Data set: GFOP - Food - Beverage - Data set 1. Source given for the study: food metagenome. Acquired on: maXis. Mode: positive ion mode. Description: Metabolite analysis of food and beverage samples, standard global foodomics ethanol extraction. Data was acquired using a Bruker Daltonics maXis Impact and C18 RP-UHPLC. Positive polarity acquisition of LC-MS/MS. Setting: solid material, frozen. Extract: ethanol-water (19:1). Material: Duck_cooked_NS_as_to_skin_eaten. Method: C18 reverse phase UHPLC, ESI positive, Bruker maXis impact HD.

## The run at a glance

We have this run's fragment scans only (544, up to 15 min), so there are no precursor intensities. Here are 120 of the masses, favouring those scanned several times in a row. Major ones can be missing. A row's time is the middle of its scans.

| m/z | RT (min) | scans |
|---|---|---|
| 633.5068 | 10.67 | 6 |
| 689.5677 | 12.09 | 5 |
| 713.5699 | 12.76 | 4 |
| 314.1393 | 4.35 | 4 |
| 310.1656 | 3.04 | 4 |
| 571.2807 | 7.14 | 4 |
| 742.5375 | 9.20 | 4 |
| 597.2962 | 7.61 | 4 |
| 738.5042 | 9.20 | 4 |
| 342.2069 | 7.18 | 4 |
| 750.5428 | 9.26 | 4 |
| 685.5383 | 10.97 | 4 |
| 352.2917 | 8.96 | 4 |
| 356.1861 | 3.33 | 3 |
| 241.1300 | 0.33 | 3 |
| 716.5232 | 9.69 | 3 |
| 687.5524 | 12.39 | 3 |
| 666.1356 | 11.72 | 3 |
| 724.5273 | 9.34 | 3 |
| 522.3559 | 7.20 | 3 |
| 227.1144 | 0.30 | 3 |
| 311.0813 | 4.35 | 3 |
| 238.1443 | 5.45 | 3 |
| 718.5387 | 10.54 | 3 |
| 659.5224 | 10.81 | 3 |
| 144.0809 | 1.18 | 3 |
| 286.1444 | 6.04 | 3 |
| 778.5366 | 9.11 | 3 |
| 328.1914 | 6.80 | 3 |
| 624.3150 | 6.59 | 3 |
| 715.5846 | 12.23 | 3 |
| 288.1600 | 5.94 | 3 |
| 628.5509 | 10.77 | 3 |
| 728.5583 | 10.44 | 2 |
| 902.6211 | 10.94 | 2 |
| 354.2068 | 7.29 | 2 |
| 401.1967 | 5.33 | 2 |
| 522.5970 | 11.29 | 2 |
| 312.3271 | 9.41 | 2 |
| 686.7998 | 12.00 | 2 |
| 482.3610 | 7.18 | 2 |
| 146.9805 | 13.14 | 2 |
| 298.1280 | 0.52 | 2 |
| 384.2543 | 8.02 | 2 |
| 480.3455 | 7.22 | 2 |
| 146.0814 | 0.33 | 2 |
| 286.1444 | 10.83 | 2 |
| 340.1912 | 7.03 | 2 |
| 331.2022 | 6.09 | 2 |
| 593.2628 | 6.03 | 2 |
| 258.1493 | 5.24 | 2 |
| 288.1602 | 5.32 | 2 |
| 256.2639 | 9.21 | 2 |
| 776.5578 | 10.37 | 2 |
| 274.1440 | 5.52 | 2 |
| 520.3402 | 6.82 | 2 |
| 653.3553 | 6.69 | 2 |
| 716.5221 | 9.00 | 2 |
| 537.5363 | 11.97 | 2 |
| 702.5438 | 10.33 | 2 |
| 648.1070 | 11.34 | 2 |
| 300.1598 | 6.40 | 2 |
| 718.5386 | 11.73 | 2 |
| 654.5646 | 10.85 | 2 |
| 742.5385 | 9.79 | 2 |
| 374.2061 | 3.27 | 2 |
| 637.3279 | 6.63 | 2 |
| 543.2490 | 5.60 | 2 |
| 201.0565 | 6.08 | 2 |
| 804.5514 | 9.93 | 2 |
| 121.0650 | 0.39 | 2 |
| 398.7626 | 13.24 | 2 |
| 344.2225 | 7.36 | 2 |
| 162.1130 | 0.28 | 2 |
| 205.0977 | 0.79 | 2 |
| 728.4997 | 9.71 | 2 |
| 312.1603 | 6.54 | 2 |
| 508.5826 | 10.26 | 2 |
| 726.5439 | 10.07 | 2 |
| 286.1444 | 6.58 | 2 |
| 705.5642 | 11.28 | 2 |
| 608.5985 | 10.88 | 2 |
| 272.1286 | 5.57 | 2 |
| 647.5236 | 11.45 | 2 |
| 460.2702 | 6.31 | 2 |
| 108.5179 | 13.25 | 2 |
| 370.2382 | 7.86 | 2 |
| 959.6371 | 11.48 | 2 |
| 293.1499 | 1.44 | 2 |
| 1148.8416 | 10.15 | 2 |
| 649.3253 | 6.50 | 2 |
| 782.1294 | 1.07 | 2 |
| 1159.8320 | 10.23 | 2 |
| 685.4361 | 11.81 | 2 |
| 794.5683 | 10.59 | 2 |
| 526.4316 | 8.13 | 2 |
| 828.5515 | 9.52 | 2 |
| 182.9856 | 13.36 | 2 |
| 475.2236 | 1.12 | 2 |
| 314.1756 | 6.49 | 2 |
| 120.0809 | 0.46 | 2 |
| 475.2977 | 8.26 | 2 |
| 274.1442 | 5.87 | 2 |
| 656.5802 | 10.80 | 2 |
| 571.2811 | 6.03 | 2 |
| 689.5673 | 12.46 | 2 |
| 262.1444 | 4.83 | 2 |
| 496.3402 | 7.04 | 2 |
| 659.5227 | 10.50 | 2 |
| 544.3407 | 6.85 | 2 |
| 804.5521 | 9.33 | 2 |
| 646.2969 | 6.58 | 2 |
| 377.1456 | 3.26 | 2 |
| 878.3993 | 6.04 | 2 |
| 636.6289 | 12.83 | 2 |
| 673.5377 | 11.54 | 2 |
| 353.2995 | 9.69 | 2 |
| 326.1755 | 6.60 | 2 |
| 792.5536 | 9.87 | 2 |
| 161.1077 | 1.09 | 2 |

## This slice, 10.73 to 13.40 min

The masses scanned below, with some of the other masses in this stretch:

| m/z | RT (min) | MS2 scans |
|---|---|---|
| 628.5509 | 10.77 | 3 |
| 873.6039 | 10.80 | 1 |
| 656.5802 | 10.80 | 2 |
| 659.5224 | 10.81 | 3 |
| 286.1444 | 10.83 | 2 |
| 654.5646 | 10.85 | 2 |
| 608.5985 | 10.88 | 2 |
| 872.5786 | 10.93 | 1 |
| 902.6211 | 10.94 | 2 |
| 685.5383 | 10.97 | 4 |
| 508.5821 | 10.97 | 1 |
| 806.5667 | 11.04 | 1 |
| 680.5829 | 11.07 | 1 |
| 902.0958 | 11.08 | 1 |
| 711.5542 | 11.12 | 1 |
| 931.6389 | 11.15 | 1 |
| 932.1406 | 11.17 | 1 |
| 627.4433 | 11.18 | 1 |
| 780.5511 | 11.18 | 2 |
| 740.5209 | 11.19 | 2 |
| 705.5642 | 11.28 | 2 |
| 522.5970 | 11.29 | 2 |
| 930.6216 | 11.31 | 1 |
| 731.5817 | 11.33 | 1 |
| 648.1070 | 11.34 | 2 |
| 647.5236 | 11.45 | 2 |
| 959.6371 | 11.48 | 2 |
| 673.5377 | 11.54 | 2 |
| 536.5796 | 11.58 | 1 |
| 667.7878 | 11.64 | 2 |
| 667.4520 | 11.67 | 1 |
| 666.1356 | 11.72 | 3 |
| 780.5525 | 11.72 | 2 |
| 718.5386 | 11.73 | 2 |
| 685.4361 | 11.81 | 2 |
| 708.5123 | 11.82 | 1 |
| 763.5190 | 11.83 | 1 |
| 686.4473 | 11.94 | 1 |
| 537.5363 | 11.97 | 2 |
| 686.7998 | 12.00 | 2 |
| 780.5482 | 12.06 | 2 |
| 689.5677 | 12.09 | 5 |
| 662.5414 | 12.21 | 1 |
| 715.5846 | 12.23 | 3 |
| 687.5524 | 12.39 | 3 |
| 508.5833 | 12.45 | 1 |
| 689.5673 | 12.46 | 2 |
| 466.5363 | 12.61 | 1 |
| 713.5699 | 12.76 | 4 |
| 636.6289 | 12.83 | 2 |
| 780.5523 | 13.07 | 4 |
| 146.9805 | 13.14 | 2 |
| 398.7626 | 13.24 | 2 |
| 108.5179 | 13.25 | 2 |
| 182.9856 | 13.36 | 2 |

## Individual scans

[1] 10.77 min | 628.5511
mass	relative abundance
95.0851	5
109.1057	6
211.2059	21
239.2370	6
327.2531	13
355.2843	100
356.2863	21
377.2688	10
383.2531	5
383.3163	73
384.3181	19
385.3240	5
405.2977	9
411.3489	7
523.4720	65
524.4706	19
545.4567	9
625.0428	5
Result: Likely formula C37H70O6 ([M+NH4]+, ion C37H74NO6+). Estimated probability 1.00. Likely class: Glycerolipids.
Assigned peaks: 523.4720 C33H63O4+ (loss of C4H11NO2) | 411.3489 C25H47O4+ | 383.3163 C23H43O4+ | 355.2843 C21H39O4+ | 327.2531 C19H35O4+ | 239.2370 C16H31O+ | 211.2059 C14H27O+ | 95.0851 C7H11+

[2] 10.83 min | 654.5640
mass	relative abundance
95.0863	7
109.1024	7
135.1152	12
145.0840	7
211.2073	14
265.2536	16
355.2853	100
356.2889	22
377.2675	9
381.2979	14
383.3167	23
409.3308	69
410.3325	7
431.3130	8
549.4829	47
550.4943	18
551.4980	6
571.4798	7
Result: Likely formula C39H72O6 ([M+NH4]+, ion C39H76NO6+). Estimated probability 0.99. Likely class: Glycerolipids.
Assigned peaks: 409.3308 C25H45O4+ | 383.3167 C23H43O4+ | 355.2853 C21H39O4+ | 265.2536 C18H33O+ | 95.0863 C7H11+

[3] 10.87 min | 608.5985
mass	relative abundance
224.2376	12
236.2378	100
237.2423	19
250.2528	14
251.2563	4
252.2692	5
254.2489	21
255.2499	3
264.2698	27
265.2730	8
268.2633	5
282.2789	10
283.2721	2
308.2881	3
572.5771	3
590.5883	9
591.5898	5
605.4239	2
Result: Tentatively the lipid Cer 39:1;O2 (C39H77NO3, [M+H]+). Estimated probability 0.65.
Assigned peaks: 590.5883 C39H76NO2+ (loss of H2O) | 282.2789 C18H36NO+ | 268.2633 C17H34NO+ | 264.2698 C18H34N+ | 254.2489 C16H32NO+ | 252.2692 C17H34N+ | 250.2528 C17H32N+ | 236.2378 C16H30N+ | 224.2376 C15H30N+

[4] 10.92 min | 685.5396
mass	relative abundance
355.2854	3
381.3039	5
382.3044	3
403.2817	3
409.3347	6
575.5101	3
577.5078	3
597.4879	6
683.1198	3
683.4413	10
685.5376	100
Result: Best ion formula, uncertain: C41H74NaO6+.

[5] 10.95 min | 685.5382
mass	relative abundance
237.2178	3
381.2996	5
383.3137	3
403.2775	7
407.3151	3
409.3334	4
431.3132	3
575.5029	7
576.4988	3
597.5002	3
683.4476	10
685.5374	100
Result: Best ion formula, uncertain: C41H74NaO6+. Estimated probability 0.78. Likely class: Glycerolipids. A better scan would help confirm this.
Assigned peaks: 685.5374 C41H74NaO6+ precursor | 431.3132 C25H44NaO4+ | 409.3334 C25H45O4+ | 383.3137 C21H44NaO4+

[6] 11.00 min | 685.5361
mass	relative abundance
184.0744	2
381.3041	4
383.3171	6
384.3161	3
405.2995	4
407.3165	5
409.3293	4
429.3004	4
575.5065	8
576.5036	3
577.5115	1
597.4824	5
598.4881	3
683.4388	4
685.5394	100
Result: Best ion formula, uncertain: C41H74NaO6+. A better scan would help confirm this.

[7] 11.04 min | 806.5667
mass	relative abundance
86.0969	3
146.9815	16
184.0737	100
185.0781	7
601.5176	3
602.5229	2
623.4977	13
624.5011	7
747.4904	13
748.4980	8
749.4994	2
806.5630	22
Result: Likely formula C46H80NO8P ([M+H]+, ion C46H81NO8P+). Estimated probability 0.90.
Assigned peaks: 806.5630 C46H81NO8P+ precursor | 624.5011 C40H66NO4+ (loss of C6H15O4P) | 184.0737 C5H15NO4P+

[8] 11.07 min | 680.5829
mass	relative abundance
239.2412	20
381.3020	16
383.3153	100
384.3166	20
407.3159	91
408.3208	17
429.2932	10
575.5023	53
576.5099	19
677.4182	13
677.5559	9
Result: Likely formula C41H74O6 ([M+NH4]+, ion C41H78NO6+). Estimated probability 0.97. Likely class: Glycerolipids.
Assigned peaks: 576.5099 C37H68O4+• | 575.5023 C37H67O4+ (loss of C4H11NO2) | 407.3159 C25H43O4+ | 383.3153 C23H43O4+ | 381.3020 C23H41O4+

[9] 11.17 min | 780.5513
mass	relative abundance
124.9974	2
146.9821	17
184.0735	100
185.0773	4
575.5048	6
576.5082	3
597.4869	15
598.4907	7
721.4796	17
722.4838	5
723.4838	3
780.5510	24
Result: Best ion formula, uncertain: C42H80NNaO8P+. Estimated probability 0.62. Likely class: Glycerophospholipids.
Assigned peaks: 780.5510 C42H80NNaO8P+ precursor | 721.4796 C39H71NaO8P+ (loss of C3H9N) | 575.5048 C37H67O4+ | 146.9821 C2H5NaO4P+

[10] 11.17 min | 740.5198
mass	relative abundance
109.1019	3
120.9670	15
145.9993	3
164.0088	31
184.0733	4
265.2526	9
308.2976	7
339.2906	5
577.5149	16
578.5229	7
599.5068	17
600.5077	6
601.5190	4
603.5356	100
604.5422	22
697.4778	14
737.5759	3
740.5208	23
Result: Best ion formula, uncertain: C41H75NO8P+. A better scan would help confirm this. Estimated probability 0.60.
Assigned peaks: 740.5208 C41H75NO8P+ precursor | 603.5356 C39H71O4+ (loss of C2H4NO4P) | 599.5068 C39H67O4+ (loss of C2H8NO4P) | 339.2906 C21H39O3+ | 265.2526 C18H33O+ | 184.0733 C5H15NO4P+

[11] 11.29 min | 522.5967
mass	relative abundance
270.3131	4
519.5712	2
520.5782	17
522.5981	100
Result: The ion is C36H76N+. A better scan would help confirm this.

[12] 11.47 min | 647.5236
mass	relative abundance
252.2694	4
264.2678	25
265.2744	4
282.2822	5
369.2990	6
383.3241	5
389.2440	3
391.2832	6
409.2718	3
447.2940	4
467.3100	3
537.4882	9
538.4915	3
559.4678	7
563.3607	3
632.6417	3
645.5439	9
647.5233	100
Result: The ion is C38H72NaO6+. A better scan would help confirm this.

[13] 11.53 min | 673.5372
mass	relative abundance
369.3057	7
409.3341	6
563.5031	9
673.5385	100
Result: Best ion formula, uncertain: C40H74NaO6+. A better scan would help confirm this.

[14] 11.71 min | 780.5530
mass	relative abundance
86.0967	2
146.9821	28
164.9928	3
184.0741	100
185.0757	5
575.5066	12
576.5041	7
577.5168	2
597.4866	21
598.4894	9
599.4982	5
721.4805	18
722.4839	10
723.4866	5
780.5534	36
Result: Best ion formula, uncertain: C42H80NNaO8P+. Estimated probability 0.62. Likely class: Glycerophospholipids.
Assigned peaks: 780.5534 C42H80NNaO8P+ precursor | 722.4839 C39H72NaO8P+• | 721.4805 C39H71NaO8P+ (loss of C3H9N) | 146.9821 C2H5NaO4P+

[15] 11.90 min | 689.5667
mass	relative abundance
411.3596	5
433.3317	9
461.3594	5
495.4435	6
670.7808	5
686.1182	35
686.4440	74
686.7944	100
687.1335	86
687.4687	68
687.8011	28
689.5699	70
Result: Best ion formula, uncertain: C41H78NaO6+. Much of the strong signal is not assigned to this ion.

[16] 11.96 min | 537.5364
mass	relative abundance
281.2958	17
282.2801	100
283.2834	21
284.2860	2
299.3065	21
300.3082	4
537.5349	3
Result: [M+H]+ of C34H68N2O2; a weak lead is N-[2-(hexadecanoylamino)ethyl]hexadecanamide, CCCCCCCCCCCCCCCC(=O)NCCNC(=O)CCCCCCCCCCCCCCC or something close to it. Estimated probability 0.68. Likely class: Fatty Acyls.
Assigned peaks: 537.5349 C34H69N2O2+ precursor | 299.3065 C18H39N2O+ | 282.2801 C18H36NO+ | 281.2958 C18H37N2+

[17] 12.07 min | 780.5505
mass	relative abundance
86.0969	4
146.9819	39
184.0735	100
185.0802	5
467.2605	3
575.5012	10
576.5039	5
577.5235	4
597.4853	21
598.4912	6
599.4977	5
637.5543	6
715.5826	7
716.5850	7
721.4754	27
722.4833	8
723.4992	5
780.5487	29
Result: Best ion formula, uncertain: C42H80NNaO8P+. Estimated probability 0.62. Likely class: Glycerophospholipids.
Assigned peaks: 780.5487 C42H80NNaO8P+ precursor | 721.4754 C39H71NaO8P+ (loss of C3H9N) | 575.5012 C35H68NaO4+ | 185.0802 C9H13O4+ | 146.9819 C2H5NaO4P+

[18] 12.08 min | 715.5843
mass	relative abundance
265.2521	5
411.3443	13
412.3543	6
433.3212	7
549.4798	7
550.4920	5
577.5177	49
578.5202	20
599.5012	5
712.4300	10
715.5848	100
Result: Likely formula C43H80O6 ([M+Na]+, ion C43H80NaO6+). Estimated probability 0.81. Likely class: Glycerolipids.
Assigned peaks: 715.5848 C43H80NaO6+ precursor | 599.5012 C37H68NaO4+ (loss of C6H12O2) | 411.3443 C23H48NaO4+ | 265.2521 C18H33O+

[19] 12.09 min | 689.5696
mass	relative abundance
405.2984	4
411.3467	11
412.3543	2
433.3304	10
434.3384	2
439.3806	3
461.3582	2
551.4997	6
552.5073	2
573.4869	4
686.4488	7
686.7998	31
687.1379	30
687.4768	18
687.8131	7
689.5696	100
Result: Best ion formula, uncertain: C41H78NaO6+.

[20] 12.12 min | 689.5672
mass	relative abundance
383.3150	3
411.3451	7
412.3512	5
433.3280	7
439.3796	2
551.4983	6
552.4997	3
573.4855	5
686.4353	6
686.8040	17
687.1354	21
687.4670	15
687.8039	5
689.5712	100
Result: Best ion formula, uncertain: C41H78NaO6+.

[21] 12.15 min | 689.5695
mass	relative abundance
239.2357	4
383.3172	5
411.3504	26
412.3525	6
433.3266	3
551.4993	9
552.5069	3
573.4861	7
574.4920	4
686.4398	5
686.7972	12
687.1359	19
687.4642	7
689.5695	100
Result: Best ion formula, uncertain: C41H78NaO6+.

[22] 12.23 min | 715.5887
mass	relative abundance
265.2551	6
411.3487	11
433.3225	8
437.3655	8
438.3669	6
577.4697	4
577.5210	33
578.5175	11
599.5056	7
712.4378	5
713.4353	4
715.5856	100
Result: Best ion formula, uncertain: C43H80NaO6+. A better scan would help confirm this.

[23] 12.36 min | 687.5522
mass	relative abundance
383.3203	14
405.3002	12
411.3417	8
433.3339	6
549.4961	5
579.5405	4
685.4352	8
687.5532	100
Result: The ion is C41H76NaO6+. A better scan would help confirm this.

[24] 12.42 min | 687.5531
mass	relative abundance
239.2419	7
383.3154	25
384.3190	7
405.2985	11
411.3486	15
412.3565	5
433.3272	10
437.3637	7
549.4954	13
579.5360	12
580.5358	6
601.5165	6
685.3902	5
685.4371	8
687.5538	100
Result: Likely formula C41H76O6 ([M+Na]+, ion C41H76NaO6+). A better scan would help confirm this. Estimated probability 0.87.
Assigned peaks: 687.5538 C41H76NaO6+ precursor | 601.5165 C37H70NaO4+ (loss of C4H6O2) | 579.5360 C37H71O4+ (loss of C4H5NaO2) | 437.3637 C27H49O4+ | 411.3486 C25H47O4+ | 405.2985 C23H42NaO4+

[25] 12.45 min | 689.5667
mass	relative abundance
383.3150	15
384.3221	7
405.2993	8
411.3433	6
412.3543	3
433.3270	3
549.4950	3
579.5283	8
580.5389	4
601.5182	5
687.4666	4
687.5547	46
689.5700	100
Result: The ion is C41H78NaO6+.

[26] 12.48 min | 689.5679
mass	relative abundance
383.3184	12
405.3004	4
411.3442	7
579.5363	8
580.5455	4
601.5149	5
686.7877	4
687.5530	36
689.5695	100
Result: The ion is C41H78NaO6+.

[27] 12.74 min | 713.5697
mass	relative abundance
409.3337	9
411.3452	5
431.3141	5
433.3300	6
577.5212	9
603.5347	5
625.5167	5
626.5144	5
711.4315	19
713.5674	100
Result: The ion is C43H78NaO6+. Estimated probability 0.95. Likely class: Glycerolipids.
Assigned peaks: 713.5674 C43H78NaO6+ precursor | 625.5167 C39H70NaO4+ (loss of C4H8O2) | 577.5212 C37H69O4+ (loss of C6H9NaO2) | 431.3141 C25H44NaO4+ | 411.3452 C23H48NaO4+

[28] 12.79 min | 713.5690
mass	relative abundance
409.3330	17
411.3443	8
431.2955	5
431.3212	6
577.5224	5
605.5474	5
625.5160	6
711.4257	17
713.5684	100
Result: The ion is C43H78NaO6+. Estimated probability 0.95. Likely class: Glycerolipids.
Assigned peaks: 713.5684 C43H78NaO6+ precursor | 625.5160 C39H70NaO4+ (loss of C4H8O2) | 605.5474 C37H74NaO4+ (loss of C6H4O2) | 577.5224 C37H69O4+ (loss of C6H9NaO2) | 411.3443 C23H48NaO4+ | 409.3330 C25H45O4+

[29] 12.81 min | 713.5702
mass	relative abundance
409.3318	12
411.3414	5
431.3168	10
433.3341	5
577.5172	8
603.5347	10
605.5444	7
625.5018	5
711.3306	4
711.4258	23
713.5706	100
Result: Best ion formula, uncertain: C43H78NaO6+. A better scan would help confirm this.

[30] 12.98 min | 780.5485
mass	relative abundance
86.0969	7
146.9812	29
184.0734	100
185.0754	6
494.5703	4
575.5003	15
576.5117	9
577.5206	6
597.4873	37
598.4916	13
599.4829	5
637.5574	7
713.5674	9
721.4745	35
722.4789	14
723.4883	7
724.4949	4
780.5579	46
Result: Best ion formula, uncertain: C42H80NNaO8P+. Estimated probability 0.62.
Assigned peaks: 780.5579 C42H80NNaO8P+ precursor | 577.5206 C37H69O4+ | 575.5003 C35H68NaO4+ | 146.9812 C2H5NaO4P+ | 86.0969 C5H12N+

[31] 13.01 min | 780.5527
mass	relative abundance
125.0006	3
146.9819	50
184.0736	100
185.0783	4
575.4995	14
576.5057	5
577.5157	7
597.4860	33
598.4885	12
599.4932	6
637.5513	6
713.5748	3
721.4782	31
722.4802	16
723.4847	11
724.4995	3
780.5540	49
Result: Best ion formula, uncertain: C42H80NNaO8P+. Estimated probability 0.62. Likely class: Glycerophospholipids.
Assigned peaks: 780.5540 C42H80NNaO8P+ precursor | 723.4847 C38H71NNaO8P+• | 721.4782 C39H71NaO8P+ (loss of C3H9N) | 577.5157 C35H70NaO4+ | 575.4995 C35H68NaO4+ | 146.9819 C2H5NaO4P+

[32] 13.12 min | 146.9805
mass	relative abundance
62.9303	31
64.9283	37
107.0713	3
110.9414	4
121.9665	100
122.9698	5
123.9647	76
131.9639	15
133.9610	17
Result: Reads as inorganic or metal-containing ion. Estimated probability 0.80.

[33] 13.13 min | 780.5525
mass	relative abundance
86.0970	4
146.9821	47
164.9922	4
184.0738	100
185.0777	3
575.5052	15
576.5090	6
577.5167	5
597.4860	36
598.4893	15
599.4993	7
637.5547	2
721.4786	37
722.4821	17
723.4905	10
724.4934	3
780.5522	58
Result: Best ion formula, uncertain: C42H80NNaO8P+. Estimated probability 0.62. Likely class: Glycerophospholipids.
Assigned peaks: 780.5522 C42H80NNaO8P+ precursor | 721.4786 C39H71NaO8P+ (loss of C3H9N) | 599.4993 C37H68NaO4+ (loss of C5H12NO4P) | 577.5167 C35H70NaO4+ | 575.5052 C37H67O4+ | 164.9922 C2H7NaO5P+ | 146.9821 C2H5NaO4P+ | 86.0970 C5H12N+

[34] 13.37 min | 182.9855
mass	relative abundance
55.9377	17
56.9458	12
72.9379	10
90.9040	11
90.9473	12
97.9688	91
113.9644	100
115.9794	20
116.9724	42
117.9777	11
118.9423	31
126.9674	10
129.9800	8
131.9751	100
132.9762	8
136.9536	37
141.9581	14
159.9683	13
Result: Reads as inorganic or metal-containing ion. Estimated probability 0.80.

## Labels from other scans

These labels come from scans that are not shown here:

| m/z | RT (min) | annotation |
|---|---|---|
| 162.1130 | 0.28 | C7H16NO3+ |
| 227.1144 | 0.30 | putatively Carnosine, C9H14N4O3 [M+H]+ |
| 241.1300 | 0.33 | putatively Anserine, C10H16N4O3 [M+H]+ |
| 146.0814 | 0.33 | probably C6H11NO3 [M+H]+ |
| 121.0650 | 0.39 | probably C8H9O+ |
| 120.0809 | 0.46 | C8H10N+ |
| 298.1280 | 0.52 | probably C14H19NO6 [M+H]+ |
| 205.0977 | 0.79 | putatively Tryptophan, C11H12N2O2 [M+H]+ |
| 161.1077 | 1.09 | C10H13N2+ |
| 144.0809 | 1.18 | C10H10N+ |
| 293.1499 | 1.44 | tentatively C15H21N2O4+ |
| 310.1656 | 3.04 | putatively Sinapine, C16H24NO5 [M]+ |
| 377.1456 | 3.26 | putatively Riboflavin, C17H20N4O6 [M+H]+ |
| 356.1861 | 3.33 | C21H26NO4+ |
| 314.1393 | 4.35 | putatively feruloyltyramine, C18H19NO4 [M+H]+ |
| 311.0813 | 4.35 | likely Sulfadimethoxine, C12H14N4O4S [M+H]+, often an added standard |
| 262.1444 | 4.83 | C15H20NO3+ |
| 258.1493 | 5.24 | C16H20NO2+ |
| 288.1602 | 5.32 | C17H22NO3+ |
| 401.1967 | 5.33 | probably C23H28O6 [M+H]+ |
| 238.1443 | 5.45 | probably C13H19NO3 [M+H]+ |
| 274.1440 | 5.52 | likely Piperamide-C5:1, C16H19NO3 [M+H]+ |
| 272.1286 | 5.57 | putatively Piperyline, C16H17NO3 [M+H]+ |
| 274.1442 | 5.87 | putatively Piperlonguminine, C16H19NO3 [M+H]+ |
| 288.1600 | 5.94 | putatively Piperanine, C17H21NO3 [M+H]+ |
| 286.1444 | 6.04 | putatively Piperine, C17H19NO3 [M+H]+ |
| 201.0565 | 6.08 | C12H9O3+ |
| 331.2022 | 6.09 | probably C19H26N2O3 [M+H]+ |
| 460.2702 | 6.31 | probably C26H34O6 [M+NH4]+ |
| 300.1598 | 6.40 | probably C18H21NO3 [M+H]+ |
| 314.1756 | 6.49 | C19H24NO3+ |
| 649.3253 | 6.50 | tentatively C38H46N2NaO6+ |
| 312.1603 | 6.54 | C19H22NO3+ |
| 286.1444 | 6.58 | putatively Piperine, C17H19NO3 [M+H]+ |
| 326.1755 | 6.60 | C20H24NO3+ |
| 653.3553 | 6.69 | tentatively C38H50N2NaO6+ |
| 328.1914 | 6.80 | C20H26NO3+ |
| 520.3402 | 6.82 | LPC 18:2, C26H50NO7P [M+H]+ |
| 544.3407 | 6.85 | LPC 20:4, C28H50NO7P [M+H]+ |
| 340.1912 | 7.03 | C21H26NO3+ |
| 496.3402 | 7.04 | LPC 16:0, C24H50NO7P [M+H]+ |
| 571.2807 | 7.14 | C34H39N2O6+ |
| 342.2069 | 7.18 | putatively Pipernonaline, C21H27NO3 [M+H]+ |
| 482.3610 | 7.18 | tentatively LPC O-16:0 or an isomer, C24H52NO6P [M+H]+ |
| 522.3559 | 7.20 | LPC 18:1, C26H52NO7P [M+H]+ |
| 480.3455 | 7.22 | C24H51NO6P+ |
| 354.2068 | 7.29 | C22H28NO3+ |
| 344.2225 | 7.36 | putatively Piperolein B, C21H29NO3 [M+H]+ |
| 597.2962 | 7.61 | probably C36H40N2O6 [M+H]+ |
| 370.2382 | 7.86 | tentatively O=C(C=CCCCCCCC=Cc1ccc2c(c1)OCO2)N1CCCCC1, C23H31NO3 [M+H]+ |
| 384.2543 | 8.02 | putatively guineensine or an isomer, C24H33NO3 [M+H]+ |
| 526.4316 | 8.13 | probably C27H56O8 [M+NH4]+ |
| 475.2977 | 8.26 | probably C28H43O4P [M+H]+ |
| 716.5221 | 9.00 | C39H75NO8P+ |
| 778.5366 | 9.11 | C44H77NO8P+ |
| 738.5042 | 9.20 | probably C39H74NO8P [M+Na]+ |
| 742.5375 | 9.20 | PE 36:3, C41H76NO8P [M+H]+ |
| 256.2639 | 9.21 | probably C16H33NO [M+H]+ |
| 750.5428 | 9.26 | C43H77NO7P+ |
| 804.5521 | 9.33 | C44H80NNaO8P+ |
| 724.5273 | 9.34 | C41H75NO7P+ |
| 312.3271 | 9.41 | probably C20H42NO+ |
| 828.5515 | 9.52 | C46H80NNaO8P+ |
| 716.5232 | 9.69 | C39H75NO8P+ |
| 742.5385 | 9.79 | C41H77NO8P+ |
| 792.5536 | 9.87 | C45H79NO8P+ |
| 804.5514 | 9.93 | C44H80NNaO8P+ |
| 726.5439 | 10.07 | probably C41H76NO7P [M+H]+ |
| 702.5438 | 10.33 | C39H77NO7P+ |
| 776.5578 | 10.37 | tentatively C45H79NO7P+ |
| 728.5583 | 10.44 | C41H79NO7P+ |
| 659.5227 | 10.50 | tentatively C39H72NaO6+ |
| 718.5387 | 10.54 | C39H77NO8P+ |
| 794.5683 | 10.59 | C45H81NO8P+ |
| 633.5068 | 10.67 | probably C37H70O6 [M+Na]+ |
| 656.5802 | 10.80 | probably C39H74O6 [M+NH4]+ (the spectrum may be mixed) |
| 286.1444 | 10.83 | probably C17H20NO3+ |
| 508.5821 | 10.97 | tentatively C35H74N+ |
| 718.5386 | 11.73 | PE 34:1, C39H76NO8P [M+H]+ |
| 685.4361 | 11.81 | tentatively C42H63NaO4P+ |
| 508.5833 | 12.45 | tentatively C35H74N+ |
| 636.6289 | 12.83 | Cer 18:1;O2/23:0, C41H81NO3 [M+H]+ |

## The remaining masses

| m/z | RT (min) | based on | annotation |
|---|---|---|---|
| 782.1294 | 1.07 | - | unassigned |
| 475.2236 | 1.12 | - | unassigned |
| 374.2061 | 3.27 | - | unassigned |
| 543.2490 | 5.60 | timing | probably [2M+H]+ of the molecule that gives 272.1286 (putatively Piperyline) |
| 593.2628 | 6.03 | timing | probably [2M+Na]+ of the molecule that gives 286.1444 (putatively Piperine) |
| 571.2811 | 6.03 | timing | probably [2M+H]+ of the molecule that gives 286.1444 (putatively Piperine) |
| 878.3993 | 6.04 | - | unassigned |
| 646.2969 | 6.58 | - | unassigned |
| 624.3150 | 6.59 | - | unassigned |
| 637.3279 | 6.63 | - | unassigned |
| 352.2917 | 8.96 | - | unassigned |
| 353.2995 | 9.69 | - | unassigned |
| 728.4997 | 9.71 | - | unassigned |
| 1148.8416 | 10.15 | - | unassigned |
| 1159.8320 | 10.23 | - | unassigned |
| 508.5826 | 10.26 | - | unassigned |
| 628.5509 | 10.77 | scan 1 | probably C37H70O6 [M+NH4]+ |
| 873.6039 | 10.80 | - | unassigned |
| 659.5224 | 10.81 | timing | probably [M+Na]+ of the molecule that gives 654.5646 (C39H72O6) |
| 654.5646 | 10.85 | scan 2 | probably C39H72O6 [M+NH4]+ |
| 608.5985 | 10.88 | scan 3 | tentatively Cer 39:1;O2, C39H77NO3 [M+H]+ |
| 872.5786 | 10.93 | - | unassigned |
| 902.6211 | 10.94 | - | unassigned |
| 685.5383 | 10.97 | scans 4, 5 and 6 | tentatively C41H74NaO6+ |
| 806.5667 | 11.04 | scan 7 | probably C46H80NO8P [M+H]+ |
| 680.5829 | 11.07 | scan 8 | probably C41H74O6 [M+NH4]+ |
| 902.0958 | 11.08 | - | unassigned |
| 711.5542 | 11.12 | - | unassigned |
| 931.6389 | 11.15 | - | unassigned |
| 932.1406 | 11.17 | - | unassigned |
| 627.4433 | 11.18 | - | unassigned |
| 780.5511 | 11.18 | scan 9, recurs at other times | tentatively C42H80NNaO8P+ (perhaps background, or a peak's tail) |
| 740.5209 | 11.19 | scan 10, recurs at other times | tentatively C41H75NO8P+ (perhaps background, or a peak's tail) |
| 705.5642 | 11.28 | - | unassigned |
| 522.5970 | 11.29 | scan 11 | probably C36H76N+ |
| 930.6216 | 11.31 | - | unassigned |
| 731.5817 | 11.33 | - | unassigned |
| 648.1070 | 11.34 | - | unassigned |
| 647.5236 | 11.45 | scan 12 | probably C38H72NaO6+ |
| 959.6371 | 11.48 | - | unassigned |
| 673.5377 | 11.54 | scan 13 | tentatively C40H74NaO6+ |
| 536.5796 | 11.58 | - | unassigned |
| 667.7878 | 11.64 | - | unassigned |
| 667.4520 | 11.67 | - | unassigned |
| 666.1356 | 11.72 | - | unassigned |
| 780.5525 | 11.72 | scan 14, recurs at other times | tentatively C42H80NNaO8P+ (perhaps background, or a peak's tail) |
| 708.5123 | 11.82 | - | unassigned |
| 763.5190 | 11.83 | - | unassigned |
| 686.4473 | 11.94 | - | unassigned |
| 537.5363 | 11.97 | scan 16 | tentatively N-[2-(hexadecanoylamino)ethyl]hexadecanamide or an isomer, C34H68N2O2 [M+H]+, usually a lab contaminant |
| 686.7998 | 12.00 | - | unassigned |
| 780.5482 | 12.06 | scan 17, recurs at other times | tentatively C42H80NNaO8P+ (perhaps background, or a peak's tail) |
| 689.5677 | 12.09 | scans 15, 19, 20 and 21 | tentatively C41H78NaO6+ (the spectrum may be mixed) |
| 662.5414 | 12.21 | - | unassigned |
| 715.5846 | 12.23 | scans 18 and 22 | probably C43H80O6 [M+Na]+ |
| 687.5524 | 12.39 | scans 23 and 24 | probably C41H76O6 [M+Na]+ |
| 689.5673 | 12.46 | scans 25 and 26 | probably C41H78NaO6+ |
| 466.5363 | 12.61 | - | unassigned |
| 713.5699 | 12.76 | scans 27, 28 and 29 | C43H78NaO6+ |
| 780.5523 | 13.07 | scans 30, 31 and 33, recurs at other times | tentatively C42H80NNaO8P+ (perhaps background, or a peak's tail) |
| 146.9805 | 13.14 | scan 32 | probably an inorganic or metal-containing ion |
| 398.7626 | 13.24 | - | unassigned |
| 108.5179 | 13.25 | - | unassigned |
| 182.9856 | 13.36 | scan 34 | probably an inorganic or metal-containing ion |

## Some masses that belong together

- At 5.57 min, 2 masses probably come from one molecule, putatively Piperyline (C16H17NO3): 272.1286 [M+H]+ and 543.2490 [2M+H]+.
- At 6.04 min, 3 masses probably come from one molecule, putatively Piperine (C17H19NO3): 286.1444 [M+H]+, 571.2811 [2M+H]+ and 593.2628 [2M+Na]+.
- At 10.85 min, 2 masses probably come from one molecule, C39H72O6: 654.5646 [M+NH4]+ and 659.5224 [M+Na]+.